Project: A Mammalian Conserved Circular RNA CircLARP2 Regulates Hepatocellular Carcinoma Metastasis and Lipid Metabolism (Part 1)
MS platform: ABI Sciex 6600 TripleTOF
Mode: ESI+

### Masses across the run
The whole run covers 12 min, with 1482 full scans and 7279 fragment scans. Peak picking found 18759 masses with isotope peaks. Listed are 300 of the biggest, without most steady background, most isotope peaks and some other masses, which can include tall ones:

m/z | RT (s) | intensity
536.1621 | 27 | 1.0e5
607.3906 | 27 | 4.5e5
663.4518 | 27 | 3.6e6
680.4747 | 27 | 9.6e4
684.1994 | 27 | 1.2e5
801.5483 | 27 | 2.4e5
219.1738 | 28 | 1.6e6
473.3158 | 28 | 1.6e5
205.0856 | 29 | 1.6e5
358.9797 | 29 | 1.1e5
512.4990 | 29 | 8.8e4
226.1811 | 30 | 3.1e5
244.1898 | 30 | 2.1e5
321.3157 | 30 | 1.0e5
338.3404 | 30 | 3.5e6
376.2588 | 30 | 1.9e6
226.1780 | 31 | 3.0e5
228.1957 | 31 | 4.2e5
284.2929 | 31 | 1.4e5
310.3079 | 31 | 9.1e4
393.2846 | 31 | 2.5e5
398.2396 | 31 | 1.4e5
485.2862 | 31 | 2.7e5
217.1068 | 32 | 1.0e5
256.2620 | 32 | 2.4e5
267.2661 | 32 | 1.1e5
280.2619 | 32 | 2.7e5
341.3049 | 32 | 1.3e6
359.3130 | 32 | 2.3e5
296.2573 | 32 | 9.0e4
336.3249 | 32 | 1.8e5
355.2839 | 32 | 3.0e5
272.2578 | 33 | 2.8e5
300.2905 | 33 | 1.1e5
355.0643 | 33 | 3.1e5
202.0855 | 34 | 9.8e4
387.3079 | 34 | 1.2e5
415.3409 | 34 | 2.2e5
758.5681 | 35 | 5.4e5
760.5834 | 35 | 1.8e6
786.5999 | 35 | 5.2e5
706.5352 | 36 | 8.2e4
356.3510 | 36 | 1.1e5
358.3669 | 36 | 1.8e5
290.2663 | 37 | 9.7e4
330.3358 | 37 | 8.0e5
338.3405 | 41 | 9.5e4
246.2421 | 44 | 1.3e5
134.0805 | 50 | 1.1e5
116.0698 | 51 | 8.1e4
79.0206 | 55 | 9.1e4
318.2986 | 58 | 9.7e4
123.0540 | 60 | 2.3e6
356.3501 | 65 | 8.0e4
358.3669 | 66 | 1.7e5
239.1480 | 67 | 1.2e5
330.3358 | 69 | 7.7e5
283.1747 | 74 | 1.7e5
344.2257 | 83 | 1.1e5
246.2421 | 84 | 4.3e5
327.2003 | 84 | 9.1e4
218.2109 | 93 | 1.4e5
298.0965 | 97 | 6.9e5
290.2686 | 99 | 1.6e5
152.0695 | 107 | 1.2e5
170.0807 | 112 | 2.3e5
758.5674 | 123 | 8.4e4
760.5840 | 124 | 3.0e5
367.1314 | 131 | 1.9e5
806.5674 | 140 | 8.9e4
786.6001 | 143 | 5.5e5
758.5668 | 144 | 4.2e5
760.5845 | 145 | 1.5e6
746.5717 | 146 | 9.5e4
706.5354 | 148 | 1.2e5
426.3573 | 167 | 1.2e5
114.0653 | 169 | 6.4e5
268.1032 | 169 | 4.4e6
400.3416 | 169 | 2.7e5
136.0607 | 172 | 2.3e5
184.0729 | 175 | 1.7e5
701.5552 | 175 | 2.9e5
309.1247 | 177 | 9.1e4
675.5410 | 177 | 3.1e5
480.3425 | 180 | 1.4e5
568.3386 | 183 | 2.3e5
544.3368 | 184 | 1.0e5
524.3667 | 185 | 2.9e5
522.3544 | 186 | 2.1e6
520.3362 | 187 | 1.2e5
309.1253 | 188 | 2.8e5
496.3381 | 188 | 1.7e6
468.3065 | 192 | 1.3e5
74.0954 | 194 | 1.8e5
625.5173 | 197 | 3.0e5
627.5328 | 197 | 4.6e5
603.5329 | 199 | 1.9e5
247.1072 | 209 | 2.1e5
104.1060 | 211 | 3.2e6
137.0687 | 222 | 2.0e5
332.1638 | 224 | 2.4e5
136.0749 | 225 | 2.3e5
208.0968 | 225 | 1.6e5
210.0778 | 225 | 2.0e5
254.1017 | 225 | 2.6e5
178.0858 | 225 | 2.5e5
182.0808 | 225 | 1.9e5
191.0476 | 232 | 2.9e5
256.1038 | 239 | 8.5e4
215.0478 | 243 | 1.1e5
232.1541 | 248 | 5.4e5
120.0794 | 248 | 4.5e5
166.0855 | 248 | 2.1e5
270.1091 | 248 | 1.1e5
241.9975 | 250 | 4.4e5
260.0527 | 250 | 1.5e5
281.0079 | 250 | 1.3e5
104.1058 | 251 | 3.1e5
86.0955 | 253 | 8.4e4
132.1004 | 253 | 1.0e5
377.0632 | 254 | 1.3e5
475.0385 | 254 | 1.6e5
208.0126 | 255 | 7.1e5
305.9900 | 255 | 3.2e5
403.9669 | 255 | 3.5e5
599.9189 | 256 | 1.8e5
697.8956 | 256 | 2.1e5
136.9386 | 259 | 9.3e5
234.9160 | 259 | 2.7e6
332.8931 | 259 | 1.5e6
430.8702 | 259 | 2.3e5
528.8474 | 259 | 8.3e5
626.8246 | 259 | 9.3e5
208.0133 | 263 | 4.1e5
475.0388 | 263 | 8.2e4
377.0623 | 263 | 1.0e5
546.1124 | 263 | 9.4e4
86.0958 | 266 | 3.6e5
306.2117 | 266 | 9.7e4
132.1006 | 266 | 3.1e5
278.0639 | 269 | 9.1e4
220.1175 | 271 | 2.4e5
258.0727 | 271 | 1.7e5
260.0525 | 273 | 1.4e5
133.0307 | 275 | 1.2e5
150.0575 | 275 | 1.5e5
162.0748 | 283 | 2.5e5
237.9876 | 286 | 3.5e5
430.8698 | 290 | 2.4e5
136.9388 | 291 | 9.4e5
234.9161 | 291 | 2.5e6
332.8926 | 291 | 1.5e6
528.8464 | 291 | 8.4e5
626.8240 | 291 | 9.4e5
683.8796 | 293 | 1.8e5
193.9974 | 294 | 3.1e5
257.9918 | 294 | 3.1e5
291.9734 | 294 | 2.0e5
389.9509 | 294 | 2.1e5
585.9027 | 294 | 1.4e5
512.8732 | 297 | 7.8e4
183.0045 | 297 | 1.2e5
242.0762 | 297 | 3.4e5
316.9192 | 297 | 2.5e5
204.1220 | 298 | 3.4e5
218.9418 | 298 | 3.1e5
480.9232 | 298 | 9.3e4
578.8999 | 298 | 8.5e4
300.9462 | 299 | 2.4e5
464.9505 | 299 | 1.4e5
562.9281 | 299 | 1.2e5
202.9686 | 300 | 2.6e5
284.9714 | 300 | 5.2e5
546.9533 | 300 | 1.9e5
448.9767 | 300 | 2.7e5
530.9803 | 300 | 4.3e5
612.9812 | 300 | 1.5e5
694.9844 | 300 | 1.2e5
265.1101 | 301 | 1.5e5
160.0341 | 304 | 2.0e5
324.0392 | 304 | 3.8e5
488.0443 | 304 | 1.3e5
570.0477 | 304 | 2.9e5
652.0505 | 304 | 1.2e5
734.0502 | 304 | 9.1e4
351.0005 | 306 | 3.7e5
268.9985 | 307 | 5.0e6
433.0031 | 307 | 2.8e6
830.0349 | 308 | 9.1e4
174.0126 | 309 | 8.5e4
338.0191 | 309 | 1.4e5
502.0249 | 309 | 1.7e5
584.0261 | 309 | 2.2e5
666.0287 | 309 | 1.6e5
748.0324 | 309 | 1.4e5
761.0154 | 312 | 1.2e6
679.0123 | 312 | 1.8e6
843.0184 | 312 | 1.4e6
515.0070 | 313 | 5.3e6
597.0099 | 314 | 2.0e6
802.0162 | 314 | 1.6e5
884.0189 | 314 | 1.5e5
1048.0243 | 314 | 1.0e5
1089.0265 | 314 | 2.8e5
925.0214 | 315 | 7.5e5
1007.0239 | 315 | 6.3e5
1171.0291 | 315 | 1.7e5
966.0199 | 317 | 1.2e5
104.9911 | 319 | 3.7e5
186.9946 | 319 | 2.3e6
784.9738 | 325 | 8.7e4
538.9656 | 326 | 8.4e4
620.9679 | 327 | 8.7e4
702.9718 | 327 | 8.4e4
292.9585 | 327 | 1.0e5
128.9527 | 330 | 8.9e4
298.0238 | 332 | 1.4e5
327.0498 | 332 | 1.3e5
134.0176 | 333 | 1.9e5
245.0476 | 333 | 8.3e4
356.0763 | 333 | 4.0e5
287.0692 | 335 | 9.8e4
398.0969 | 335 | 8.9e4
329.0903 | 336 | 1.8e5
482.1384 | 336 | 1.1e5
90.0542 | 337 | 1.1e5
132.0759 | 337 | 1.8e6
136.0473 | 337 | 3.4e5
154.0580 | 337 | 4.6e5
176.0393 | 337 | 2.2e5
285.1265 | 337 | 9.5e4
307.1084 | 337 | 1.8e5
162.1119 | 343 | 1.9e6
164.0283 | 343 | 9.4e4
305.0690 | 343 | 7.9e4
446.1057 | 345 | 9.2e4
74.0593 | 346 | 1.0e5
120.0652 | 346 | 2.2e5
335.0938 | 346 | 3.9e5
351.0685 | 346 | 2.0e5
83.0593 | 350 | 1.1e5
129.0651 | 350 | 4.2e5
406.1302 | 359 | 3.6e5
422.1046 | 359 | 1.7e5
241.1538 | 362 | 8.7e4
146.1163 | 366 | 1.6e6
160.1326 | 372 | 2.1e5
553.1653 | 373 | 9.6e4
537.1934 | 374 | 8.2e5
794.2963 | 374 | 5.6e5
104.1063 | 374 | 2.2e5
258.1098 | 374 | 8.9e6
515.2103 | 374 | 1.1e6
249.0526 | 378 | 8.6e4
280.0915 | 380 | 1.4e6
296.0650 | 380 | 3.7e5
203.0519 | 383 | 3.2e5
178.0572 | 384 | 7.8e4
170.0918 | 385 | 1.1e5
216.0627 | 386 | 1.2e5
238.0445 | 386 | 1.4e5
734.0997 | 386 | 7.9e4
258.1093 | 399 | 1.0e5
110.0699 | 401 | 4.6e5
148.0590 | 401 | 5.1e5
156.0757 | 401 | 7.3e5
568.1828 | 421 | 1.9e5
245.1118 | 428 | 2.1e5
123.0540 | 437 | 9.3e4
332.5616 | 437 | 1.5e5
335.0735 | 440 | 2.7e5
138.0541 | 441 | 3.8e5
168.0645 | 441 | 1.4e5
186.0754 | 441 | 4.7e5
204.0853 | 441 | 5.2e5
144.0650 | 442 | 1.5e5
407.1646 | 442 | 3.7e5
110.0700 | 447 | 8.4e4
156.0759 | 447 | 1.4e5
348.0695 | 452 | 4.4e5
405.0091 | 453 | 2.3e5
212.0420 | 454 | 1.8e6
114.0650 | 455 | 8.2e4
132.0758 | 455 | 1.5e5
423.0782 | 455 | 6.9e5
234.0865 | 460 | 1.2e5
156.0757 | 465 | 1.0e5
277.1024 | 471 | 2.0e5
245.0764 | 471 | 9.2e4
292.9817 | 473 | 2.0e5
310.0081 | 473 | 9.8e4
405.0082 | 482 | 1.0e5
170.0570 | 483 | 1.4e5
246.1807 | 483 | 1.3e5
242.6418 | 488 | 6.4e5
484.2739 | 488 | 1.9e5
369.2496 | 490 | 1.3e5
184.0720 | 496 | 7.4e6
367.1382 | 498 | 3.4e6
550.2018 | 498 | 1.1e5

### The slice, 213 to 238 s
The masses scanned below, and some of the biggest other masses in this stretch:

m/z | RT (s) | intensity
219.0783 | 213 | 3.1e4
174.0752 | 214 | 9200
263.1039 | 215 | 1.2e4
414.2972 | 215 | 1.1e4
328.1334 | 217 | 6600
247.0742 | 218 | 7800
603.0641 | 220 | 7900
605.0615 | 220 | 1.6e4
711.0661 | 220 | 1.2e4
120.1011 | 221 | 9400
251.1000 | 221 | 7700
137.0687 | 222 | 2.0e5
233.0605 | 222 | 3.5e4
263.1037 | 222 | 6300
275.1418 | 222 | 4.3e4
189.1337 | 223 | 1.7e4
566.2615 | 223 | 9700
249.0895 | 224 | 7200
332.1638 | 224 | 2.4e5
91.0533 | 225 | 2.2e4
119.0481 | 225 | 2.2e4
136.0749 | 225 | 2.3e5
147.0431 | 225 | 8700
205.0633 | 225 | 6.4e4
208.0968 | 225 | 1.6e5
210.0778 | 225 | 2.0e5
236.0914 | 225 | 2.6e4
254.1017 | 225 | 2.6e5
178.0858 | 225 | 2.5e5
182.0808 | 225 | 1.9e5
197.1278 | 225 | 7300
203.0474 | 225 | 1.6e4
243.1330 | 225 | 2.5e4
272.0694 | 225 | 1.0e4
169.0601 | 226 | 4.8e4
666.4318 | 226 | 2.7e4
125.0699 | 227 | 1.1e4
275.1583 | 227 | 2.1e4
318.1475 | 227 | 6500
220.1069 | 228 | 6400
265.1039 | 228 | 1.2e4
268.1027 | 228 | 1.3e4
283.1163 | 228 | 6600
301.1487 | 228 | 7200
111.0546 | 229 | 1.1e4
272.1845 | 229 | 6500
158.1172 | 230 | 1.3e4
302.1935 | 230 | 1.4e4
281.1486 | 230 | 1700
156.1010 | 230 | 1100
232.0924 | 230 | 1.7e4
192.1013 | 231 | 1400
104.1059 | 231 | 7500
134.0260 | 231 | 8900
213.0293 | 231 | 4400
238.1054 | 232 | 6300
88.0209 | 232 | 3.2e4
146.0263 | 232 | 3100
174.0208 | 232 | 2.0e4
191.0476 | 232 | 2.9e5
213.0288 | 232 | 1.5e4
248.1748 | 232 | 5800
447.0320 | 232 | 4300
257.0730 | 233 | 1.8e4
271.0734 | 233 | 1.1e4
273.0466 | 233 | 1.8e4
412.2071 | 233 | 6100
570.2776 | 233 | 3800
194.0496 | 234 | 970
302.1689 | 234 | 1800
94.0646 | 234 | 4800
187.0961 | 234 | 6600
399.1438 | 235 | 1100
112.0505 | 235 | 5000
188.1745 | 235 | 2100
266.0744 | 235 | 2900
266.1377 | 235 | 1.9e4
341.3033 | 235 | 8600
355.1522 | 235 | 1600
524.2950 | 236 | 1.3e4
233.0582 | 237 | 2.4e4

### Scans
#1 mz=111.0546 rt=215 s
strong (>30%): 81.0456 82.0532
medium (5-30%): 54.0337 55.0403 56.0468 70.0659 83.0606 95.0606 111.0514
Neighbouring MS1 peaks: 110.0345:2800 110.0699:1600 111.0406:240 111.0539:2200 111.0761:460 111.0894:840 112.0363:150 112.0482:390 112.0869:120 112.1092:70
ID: [M+H]+ of C5H6N2O; best candidate, uncertain: Imidazole-4-acetaldehyde, O=CCc1c[nH]cn1.
Structure candidates, most likely first: 57% Imidazole-4-acetaldehyde, O=CCc1c[nH]cn1 as [M+H]+; 11% pyrimidin-1-ium-1-ylmethanol, OC[n+]1cccnc1 as [M]+; 32% none of these
Peak formulas, by exact mass: 54.0337 C3H4N+ (C2H3NO lost); 81.0456 C4H5N2+ (CH2O lost); 83.0606 C4H7N2+ (CO lost)

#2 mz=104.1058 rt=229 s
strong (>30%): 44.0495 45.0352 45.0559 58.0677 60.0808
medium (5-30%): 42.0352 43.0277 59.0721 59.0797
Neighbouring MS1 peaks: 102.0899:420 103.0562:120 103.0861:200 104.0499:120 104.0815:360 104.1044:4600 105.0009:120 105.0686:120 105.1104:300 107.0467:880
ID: Putatively Choline (C5H14NO, [M]+): C[N+](C)(C)CCO. Belongs to Organonitrogen compounds.
Peak formulas, by exact mass: 42.0352 C2H4N+; 44.0495 C2H6N+ (C3H8O lost); 60.0808 C3H10N+ protonated trimethylamine

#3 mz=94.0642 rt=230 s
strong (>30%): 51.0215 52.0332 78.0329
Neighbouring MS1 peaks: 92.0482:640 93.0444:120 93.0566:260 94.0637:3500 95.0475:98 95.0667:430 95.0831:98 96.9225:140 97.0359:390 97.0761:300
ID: Tentative composition C6H8N+. Possibly formed in the source.
Peak formulas, by exact mass: 51.0215 C4H3+ (C2H5N lost); 78.0329 C5H4N+ (CH4 lost)

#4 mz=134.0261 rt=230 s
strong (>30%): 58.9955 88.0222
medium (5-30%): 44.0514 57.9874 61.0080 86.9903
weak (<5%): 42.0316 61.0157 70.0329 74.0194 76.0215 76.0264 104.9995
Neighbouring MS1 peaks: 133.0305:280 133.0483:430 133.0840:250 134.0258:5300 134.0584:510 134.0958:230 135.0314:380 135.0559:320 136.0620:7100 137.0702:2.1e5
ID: [M+H]+ of Thiazolidine-4-carboxylic acid (C4H7NO2S); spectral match. O=C(O)C1CSCN1. (Organic acids and derivatives / Carboxylic acids and derivatives).
Peak formulas, by exact mass: 58.9955 C2H3S+ (C2H5NO2 lost); 76.0215 C2H6NS+ (C2H2O2 lost); 86.9903 C3H3OS+ (CH5NO lost); 88.0222 C3H6NS+ (CH2O2 lost); 104.9995 C3H5O2S+ (CH3N lost)

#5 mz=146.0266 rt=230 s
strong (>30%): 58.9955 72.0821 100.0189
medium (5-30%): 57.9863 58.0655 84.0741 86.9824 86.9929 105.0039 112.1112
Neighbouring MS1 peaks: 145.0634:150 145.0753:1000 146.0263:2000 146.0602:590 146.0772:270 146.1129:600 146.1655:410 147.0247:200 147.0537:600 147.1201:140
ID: The ion is C5H8NO2S+. Likely class: Carboxylic acids and derivatives.
Peak formulas, by exact mass: 58.0655 C3H8N+ (C2O2S lost); 58.9955 C2H3S+ (C3H5NO2 lost)

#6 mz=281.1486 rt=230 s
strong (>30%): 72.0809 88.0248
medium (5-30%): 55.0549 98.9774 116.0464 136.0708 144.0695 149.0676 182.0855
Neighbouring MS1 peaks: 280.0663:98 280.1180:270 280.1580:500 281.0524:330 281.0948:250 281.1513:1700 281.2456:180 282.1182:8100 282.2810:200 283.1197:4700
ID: Likely Val-Tyr, CC(C)C(N)C(=O)NC(Cc1ccc(O)cc1)C(=O)O or a close isomer (C14H20N2O4, [M+H]+).
Peak formulas, by exact mass: 55.0549 C4H7+; 72.0809 C4H10N+

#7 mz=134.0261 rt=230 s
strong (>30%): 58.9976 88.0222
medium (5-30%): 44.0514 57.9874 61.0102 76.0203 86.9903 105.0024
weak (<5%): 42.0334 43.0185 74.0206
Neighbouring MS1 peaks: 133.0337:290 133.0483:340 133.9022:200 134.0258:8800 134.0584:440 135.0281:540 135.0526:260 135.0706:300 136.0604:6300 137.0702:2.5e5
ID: Thiazolidine-4-carboxylic acid, C4H7NO2S, [M+H]+, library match (level 2). SMILES O=C(O)C1CSCN1. Class: Organic acids and derivatives / Carboxylic acids and derivatives.
Peak formulas, by exact mass: 42.0334 C2H4N+ (C2H4O2S lost); 61.0102 C2H5S+ (C2H3NO2 lost); 76.0203 C2H6NS+ (C2H2O2 lost); 86.9903 C3H3OS+ (CH5NO lost); 88.0222 C3H6NS+ (CH2O2 lost)

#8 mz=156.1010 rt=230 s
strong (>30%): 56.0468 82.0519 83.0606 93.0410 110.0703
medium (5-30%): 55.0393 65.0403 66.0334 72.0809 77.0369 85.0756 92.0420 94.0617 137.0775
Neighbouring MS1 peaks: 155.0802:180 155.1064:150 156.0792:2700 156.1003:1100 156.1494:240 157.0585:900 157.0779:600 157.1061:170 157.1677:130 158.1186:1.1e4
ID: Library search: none. No confident formula. By mass alone: 85.0756 C4H9N2+, 83.0606 C4H7N2+, 72.0809 C4H10N+. The spectrum may be mixed.

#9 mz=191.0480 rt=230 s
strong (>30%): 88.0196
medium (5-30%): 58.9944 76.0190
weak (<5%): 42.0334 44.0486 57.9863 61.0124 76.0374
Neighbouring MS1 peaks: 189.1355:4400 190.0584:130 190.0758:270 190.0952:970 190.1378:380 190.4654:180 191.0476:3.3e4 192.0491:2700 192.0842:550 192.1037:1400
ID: Ion C6H11N2O3S+, likely [M+H]+ of C6H10N2O3S; structure open. Likely class: Carboxylic acids and derivatives.
Structure candidates for C6H10N2O3S [M+H]+, most likely first: 22% 2-[[(4R)-1,3-thiazolidine-4-carbonyl]amino]acetic acid, O=C(O)CNC(=O)C1CSCN1 (in silico); 78% none of these
Peak formulas, by exact mass: 44.0486 C2H6N+ (C4H5NO3S lost); 58.9944 C2H3S+ (C4H8N2O3 lost)

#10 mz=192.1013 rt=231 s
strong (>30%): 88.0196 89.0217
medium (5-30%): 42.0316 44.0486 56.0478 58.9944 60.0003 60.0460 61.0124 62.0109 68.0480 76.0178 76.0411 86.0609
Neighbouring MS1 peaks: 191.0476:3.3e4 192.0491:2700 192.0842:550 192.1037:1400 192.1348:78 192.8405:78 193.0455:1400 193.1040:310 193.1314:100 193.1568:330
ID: The ion is C11H14NO2+. Possibly formed in the source.
Peak formulas, by exact mass: 44.0486 C2H6N+ (C9H8O2 lost); 68.0480 C4H6N+ (C7H8O2 lost); 86.0609 C4H8NO+ (C7H6O lost)

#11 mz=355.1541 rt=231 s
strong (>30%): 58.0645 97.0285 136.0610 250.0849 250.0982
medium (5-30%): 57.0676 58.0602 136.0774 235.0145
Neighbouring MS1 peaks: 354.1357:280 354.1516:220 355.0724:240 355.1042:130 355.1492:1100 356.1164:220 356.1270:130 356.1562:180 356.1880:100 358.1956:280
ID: Ion C14H23N6O3S+, likely [M]+ of C14H23N6O3S; structure open. Likely class: 5'-deoxyribonucleosides.
Structure candidates for C14H23N6O3S [M]+, most likely first: 60% S-Adenosylmethioninamine, C[S+](CCCN)CC1OC(n2cnc3c(N)ncnc32)C(O)C1O; 40% none of these
Peak formulas, by exact mass: 58.0645 C3H8N+; 97.0285 C5H5O2+; 136.0610 C5H6N5+; 250.0982 C7H16N5O3S+ (C7H7N lost)

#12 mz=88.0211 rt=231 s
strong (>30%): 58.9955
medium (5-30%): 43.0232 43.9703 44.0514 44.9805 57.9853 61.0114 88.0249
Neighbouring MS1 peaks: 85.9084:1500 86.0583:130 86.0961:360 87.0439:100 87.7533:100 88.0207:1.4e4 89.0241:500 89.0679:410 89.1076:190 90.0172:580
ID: Appears at about the same time as scan 9, whose fragments include this mass, so it may be a piece formed before the scan. Without that clue: The ion is C3H6NS+. Possibly formed in the source.
Peak formulas, by exact mass: 44.9805 CHS+ (C2H5N lost); 58.9955 C2H3S+ (CH3N lost); 61.0114 C2H5S+ (HCN lost)

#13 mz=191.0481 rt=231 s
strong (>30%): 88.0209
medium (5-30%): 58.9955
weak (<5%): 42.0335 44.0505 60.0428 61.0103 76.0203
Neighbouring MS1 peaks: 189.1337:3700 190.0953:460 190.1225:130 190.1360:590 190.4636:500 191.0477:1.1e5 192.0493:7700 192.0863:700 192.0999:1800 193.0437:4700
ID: Ion C6H11N2O3S+, likely [M+H]+ of C6H10N2O3S; structure open. Likely class: Carboxylic acids and derivatives.
Structure candidates for C6H10N2O3S [M+H]+, most likely first: 22% 2-[[(4R)-1,3-thiazolidine-4-carbonyl]amino]acetic acid, O=C(O)CNC(=O)C1CSCN1 (in silico); 78% none of these
Peak formulas, by exact mass: 58.9955 C2H3S+ (C4H8N2O3 lost); 76.0203 C2H6NS+ (C4H5NO3 lost); 88.0209 C3H6NS+ (C3H5NO3 lost)

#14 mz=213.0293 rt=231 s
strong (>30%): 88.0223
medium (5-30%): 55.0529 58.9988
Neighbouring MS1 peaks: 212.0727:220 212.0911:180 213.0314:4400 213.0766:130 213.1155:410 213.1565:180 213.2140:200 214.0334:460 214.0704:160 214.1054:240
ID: Ion C6H10N2NaO3S+, likely [M+Na]+ of C6H10N2O3S; structure open. Likely class: Carboxylic acids and derivatives. Another ion of the same compound would help confirm this.
Peak formulas, by exact mass: 55.0529 C4H7+ (C2H3N2NaO3S lost); 88.0223 C3H6NS+ (C3H4NNaO3 lost)

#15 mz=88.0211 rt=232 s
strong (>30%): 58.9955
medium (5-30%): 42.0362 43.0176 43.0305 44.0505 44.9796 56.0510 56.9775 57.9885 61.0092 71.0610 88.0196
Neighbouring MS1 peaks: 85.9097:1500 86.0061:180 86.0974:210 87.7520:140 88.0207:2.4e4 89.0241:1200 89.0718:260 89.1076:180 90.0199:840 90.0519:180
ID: Comes out with scan 9, whose fragments include this mass, so it may be a piece broken off in the ion source. Without that clue: The ion is C3H6NS+. Possibly formed in the source.
Peak formulas, by exact mass: 44.0505 C2H6N+ (CS lost); 44.9796 CHS+ (C2H5N lost); 58.9955 C2H3S+ (CH3N lost); 61.0092 C2H5S+ (HCN lost)

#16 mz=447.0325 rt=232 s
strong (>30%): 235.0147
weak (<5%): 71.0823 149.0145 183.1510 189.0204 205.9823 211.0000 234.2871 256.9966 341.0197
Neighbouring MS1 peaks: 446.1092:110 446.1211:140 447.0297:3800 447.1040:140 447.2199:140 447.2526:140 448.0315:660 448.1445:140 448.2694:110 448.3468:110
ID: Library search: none. Tentative formulas, best first: C13H18N2NaO10P2+ 0.17.

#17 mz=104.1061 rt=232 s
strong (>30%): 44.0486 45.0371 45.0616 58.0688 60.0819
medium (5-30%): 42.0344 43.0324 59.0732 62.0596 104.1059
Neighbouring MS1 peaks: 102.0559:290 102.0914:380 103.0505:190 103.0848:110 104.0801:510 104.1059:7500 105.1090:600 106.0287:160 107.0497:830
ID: Choline, C5H14NO, [M]+, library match (level 2). SMILES OCC[N+](C)(C)C. Compound class: Organic nitrogen compounds / Organonitrogen compounds.
Peak formulas, by exact mass: 42.0344 C2H4N+; 44.0486 C2H6N+ (C3H8O lost); 60.0819 C3H10N+ protonated trimethylamine; 104.1059 C5H14NO+ precursor

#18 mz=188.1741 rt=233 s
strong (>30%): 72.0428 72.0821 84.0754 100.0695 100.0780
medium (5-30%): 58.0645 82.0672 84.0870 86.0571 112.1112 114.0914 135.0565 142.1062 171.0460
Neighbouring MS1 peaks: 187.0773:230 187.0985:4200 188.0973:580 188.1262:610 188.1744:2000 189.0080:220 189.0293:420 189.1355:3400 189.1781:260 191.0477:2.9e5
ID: [M+H]+ of C9H21N3O; a weak lead is N1-Acetylspermidine, CC(=O)NCCCNCCCCN or something close to it. Much of the strong signal is not assigned to this ion.

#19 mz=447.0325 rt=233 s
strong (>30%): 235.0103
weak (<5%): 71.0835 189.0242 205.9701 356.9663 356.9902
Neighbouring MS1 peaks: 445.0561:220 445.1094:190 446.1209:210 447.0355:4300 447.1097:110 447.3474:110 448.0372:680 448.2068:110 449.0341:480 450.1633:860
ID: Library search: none. Tentative formulas, best first: C16H16O13P+ 0.24.

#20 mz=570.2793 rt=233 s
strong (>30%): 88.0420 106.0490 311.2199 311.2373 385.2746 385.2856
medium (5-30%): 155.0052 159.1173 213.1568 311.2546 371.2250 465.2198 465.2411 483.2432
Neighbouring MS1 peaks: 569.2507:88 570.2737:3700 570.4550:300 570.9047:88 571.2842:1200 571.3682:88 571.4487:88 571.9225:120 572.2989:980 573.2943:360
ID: Tentatively the lipid LPS 22:6 (C28H44NO9P, [M+H]+). A better scan would help confirm this.
Peak formulas, by exact mass: 106.0490 C3H8NO3+; 159.1173 C12H15+; 311.2199 C18H31O4+; 311.2373 C22H31O+; 385.2746 C25H37O3+ (C3H8NO6P lost); 385.2856 C22H42O3P+ (C6H3NO6 lost); 465.2411 C25H38O6P+ (C3H7NO3 lost)

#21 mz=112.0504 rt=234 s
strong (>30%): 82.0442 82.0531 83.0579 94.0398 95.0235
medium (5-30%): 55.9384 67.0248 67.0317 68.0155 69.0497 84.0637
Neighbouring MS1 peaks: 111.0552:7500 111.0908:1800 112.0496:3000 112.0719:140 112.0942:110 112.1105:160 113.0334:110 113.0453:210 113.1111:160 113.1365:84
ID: The ion is C4H6N3O+. A better scan would help confirm this.

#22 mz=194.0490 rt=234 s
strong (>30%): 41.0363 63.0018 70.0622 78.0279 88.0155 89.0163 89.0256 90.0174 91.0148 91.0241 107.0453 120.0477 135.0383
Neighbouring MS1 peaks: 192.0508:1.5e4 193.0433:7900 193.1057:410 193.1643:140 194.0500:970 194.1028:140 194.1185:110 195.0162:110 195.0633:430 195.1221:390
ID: Tentative composition C6H12NO4S+. Another ion of the same compound would help confirm this. Much of the strong signal is not assigned to this ion. The spectrum may be mixed.

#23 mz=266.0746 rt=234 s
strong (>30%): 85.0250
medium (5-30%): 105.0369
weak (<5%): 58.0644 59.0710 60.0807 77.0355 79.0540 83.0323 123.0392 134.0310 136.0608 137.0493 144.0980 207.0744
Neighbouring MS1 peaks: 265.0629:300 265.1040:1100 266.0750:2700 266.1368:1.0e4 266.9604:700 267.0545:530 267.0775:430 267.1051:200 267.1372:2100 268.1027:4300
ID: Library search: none. Tentative formulas, best first: C7H18NNaO6P+ 0.11; C9H11F3N3O3+ 0.10. The spectrum may be mixed.

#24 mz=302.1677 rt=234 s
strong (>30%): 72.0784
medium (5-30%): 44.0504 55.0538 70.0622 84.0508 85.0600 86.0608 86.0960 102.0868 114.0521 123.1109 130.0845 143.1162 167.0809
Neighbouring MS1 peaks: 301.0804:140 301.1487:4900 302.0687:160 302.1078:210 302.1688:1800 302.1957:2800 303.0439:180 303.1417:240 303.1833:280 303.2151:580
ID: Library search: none. No confident formula. By mass alone: 86.0960 C5H12N+, 86.0608 C4H8NO+, 55.0538 C4H7+, 44.0504 C2H6N+. The spectrum may be mixed.

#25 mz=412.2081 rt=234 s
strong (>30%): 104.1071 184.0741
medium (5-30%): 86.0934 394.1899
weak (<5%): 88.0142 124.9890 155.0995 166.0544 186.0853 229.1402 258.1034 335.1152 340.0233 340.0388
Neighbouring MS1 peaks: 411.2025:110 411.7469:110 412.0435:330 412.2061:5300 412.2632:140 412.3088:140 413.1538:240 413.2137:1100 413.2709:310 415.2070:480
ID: Ion C17H35NO8P+, likely [M+H]+ of C17H34NO8P; structure open. Likely class: Glycerophospholipids.
Peak formulas, by exact mass: 104.1071 C5H14NO+

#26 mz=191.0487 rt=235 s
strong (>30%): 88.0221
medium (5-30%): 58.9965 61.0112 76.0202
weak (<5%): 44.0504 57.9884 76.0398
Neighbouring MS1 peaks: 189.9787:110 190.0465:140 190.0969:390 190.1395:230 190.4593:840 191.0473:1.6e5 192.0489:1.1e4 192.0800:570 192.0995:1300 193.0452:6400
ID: Ion C6H11N2O3S+, likely [M+H]+ of C6H10N2O3S; structure open.
Structure candidates for C6H10N2O3S [M+H]+, most likely first: 22% 2-[[(4R)-1,3-thiazolidine-4-carbonyl]amino]acetic acid, O=C(O)CNC(=O)C1CSCN1 (in silico); 78% none of these
Peak formulas, by exact mass: 61.0112 C2H5S+ (C4H6N2O3 lost); 76.0202 C2H6NS+ (C4H5NO3 lost); 88.0221 C3H6NS+ (C3H5NO3 lost)

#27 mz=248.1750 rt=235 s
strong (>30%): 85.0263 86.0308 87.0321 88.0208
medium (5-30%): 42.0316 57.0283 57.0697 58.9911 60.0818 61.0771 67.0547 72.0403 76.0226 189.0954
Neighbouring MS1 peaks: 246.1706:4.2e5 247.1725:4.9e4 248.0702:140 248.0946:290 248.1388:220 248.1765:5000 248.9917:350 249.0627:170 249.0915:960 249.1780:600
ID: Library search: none. No confident formula. By mass alone: 67.0547 C5H7+, 61.0771 C2H9N2+, 60.0818 C3H10N+, 57.0697 C4H9+.

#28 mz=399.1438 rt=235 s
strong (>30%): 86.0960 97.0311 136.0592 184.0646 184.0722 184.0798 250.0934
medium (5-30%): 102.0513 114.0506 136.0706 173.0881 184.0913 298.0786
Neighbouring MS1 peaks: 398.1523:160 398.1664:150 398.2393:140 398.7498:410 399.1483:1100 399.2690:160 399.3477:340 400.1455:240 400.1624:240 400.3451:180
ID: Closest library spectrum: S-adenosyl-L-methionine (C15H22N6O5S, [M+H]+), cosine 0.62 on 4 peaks; too weak to name it. No confident formula. By mass alone: 86.0960 C5H12N+.

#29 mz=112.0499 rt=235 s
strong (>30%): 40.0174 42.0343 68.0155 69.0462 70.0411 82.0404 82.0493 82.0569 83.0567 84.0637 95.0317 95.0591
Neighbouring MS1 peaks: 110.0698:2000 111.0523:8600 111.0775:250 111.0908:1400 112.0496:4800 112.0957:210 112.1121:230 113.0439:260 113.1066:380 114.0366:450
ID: The ion is C4H6N3O+. A better scan would help confirm this. Much of the strong signal is not assigned to this ion.

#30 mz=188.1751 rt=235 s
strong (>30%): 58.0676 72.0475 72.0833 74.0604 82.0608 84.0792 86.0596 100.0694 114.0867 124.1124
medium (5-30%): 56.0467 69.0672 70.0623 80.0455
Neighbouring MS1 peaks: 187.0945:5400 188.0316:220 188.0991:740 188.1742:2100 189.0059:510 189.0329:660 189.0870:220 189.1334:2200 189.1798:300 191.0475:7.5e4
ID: Ion C9H22N3O+, likely [M+H]+ of C9H21N3O; structure open. Much of the strong signal is not assigned to this ion.

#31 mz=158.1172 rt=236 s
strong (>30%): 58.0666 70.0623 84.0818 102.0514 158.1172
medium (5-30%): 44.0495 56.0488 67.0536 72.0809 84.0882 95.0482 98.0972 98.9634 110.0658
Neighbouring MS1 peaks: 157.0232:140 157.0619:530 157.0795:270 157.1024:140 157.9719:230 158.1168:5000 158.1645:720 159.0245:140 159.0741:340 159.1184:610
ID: Tentative composition C8H16NO2+.
Peak formulas, by exact mass: 44.0495 C2H6N+ (C6H10O2 lost); 56.0488 C3H6N+ (C5H10O2 lost); 67.0536 C5H7+ (C3H9NO2 lost); 72.0809 C4H10N+ (C4H6O2 lost); 84.0818 C5H10N+ (C3H6O2 lost); 95.0482 C6H7O+; 98.0972 C6H12N+ (C2H4O2 lost); 158.1172 C8H16NO2+ precursor

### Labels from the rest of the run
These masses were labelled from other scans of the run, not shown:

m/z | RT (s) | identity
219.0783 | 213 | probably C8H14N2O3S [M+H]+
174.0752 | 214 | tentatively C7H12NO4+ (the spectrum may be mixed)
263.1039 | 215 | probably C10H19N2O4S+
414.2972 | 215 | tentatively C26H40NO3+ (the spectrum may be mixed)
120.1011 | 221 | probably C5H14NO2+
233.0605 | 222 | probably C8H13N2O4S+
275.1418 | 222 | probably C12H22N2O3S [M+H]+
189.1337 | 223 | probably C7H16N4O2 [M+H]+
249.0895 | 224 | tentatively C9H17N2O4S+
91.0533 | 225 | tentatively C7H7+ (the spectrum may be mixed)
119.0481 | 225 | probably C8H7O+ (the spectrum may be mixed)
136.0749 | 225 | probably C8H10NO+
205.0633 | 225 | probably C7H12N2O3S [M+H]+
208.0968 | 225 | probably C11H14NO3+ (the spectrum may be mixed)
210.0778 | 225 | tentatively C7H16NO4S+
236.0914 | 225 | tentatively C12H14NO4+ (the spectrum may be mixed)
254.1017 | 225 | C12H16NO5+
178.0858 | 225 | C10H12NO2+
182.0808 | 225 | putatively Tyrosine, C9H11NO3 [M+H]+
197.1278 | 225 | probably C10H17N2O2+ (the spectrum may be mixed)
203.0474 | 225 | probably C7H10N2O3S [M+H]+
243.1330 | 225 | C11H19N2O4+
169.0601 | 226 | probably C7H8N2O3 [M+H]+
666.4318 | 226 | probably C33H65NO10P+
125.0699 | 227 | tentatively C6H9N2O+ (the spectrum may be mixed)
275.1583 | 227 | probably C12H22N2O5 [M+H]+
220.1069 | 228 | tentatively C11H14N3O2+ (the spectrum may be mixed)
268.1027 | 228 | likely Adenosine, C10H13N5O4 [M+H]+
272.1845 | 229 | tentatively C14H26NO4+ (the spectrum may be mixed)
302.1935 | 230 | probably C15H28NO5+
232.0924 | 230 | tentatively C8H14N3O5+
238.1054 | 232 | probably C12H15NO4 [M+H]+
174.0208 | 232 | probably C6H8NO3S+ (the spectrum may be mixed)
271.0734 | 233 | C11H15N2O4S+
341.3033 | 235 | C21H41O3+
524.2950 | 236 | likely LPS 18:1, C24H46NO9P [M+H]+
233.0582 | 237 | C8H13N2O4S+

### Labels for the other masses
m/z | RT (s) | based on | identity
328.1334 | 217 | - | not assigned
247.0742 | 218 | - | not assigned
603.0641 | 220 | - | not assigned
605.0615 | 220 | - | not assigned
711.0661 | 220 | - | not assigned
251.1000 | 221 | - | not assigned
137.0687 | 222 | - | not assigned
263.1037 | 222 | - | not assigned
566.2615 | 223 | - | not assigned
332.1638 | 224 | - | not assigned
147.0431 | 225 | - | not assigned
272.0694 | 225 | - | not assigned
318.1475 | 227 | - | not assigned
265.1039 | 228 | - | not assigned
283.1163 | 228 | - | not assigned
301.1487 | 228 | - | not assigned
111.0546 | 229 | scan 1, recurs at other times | tentatively Imidazole-4-acetaldehyde, C5H6N2O [M+H]+ (perhaps background, or a peak's tail)
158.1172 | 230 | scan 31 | tentatively C8H16NO2+
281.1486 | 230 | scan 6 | likely Val-Tyr or an isomer, C14H20N2O4 [M+H]+
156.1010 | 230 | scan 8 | not assigned
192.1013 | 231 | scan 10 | probably C11H14NO2+
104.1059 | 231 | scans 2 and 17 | putatively Choline, C5H14NO [M]+
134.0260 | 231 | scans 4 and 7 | putatively Thiazolidine-4-carboxylic acid, C4H7NO2S [M+H]+
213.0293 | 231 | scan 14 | probably C6H10N2O3S [M+Na]+
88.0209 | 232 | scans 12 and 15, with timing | C3H6NS+, probably an in-source fragment of the molecule that gives 191.0476 (C6H10N2O3S)
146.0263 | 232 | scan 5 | C5H8NO2S+
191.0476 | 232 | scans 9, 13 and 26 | probably C6H10N2O3S [M+H]+
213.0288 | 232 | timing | probably [M+Na]+ of the molecule that gives 191.0476 (C6H10N2O3S)
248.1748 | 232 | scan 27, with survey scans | probably an isotope peak of 246.1687
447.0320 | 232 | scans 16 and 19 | not assigned
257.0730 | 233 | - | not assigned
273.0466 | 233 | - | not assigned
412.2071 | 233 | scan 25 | probably C17H34NO8P [M+H]+
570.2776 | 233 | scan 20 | tentatively LPS 22:6, C28H44NO9P [M+H]+
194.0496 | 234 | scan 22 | tentatively C6H12NO4S+ (the spectrum may be mixed)
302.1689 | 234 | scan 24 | not assigned
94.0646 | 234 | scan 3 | tentatively C6H8N+
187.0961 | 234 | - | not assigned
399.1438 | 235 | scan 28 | not assigned
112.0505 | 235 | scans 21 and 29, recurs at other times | probably C4H6N3O+ (perhaps background, or a peak's tail)
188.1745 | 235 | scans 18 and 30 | tentatively N1-Acetylspermidine or an isomer, C9H21N3O [M+H]+ (the spectrum may be mixed)
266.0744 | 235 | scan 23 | not assigned
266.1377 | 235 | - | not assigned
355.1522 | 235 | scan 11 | probably C14H23N6O3S [M]+

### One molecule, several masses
- At 232 s, 3 masses probably come from one molecule, C6H10N2O3S: 191.0476 [M+H]+, 213.0288 [M+Na]+ and 88.0209 fragment.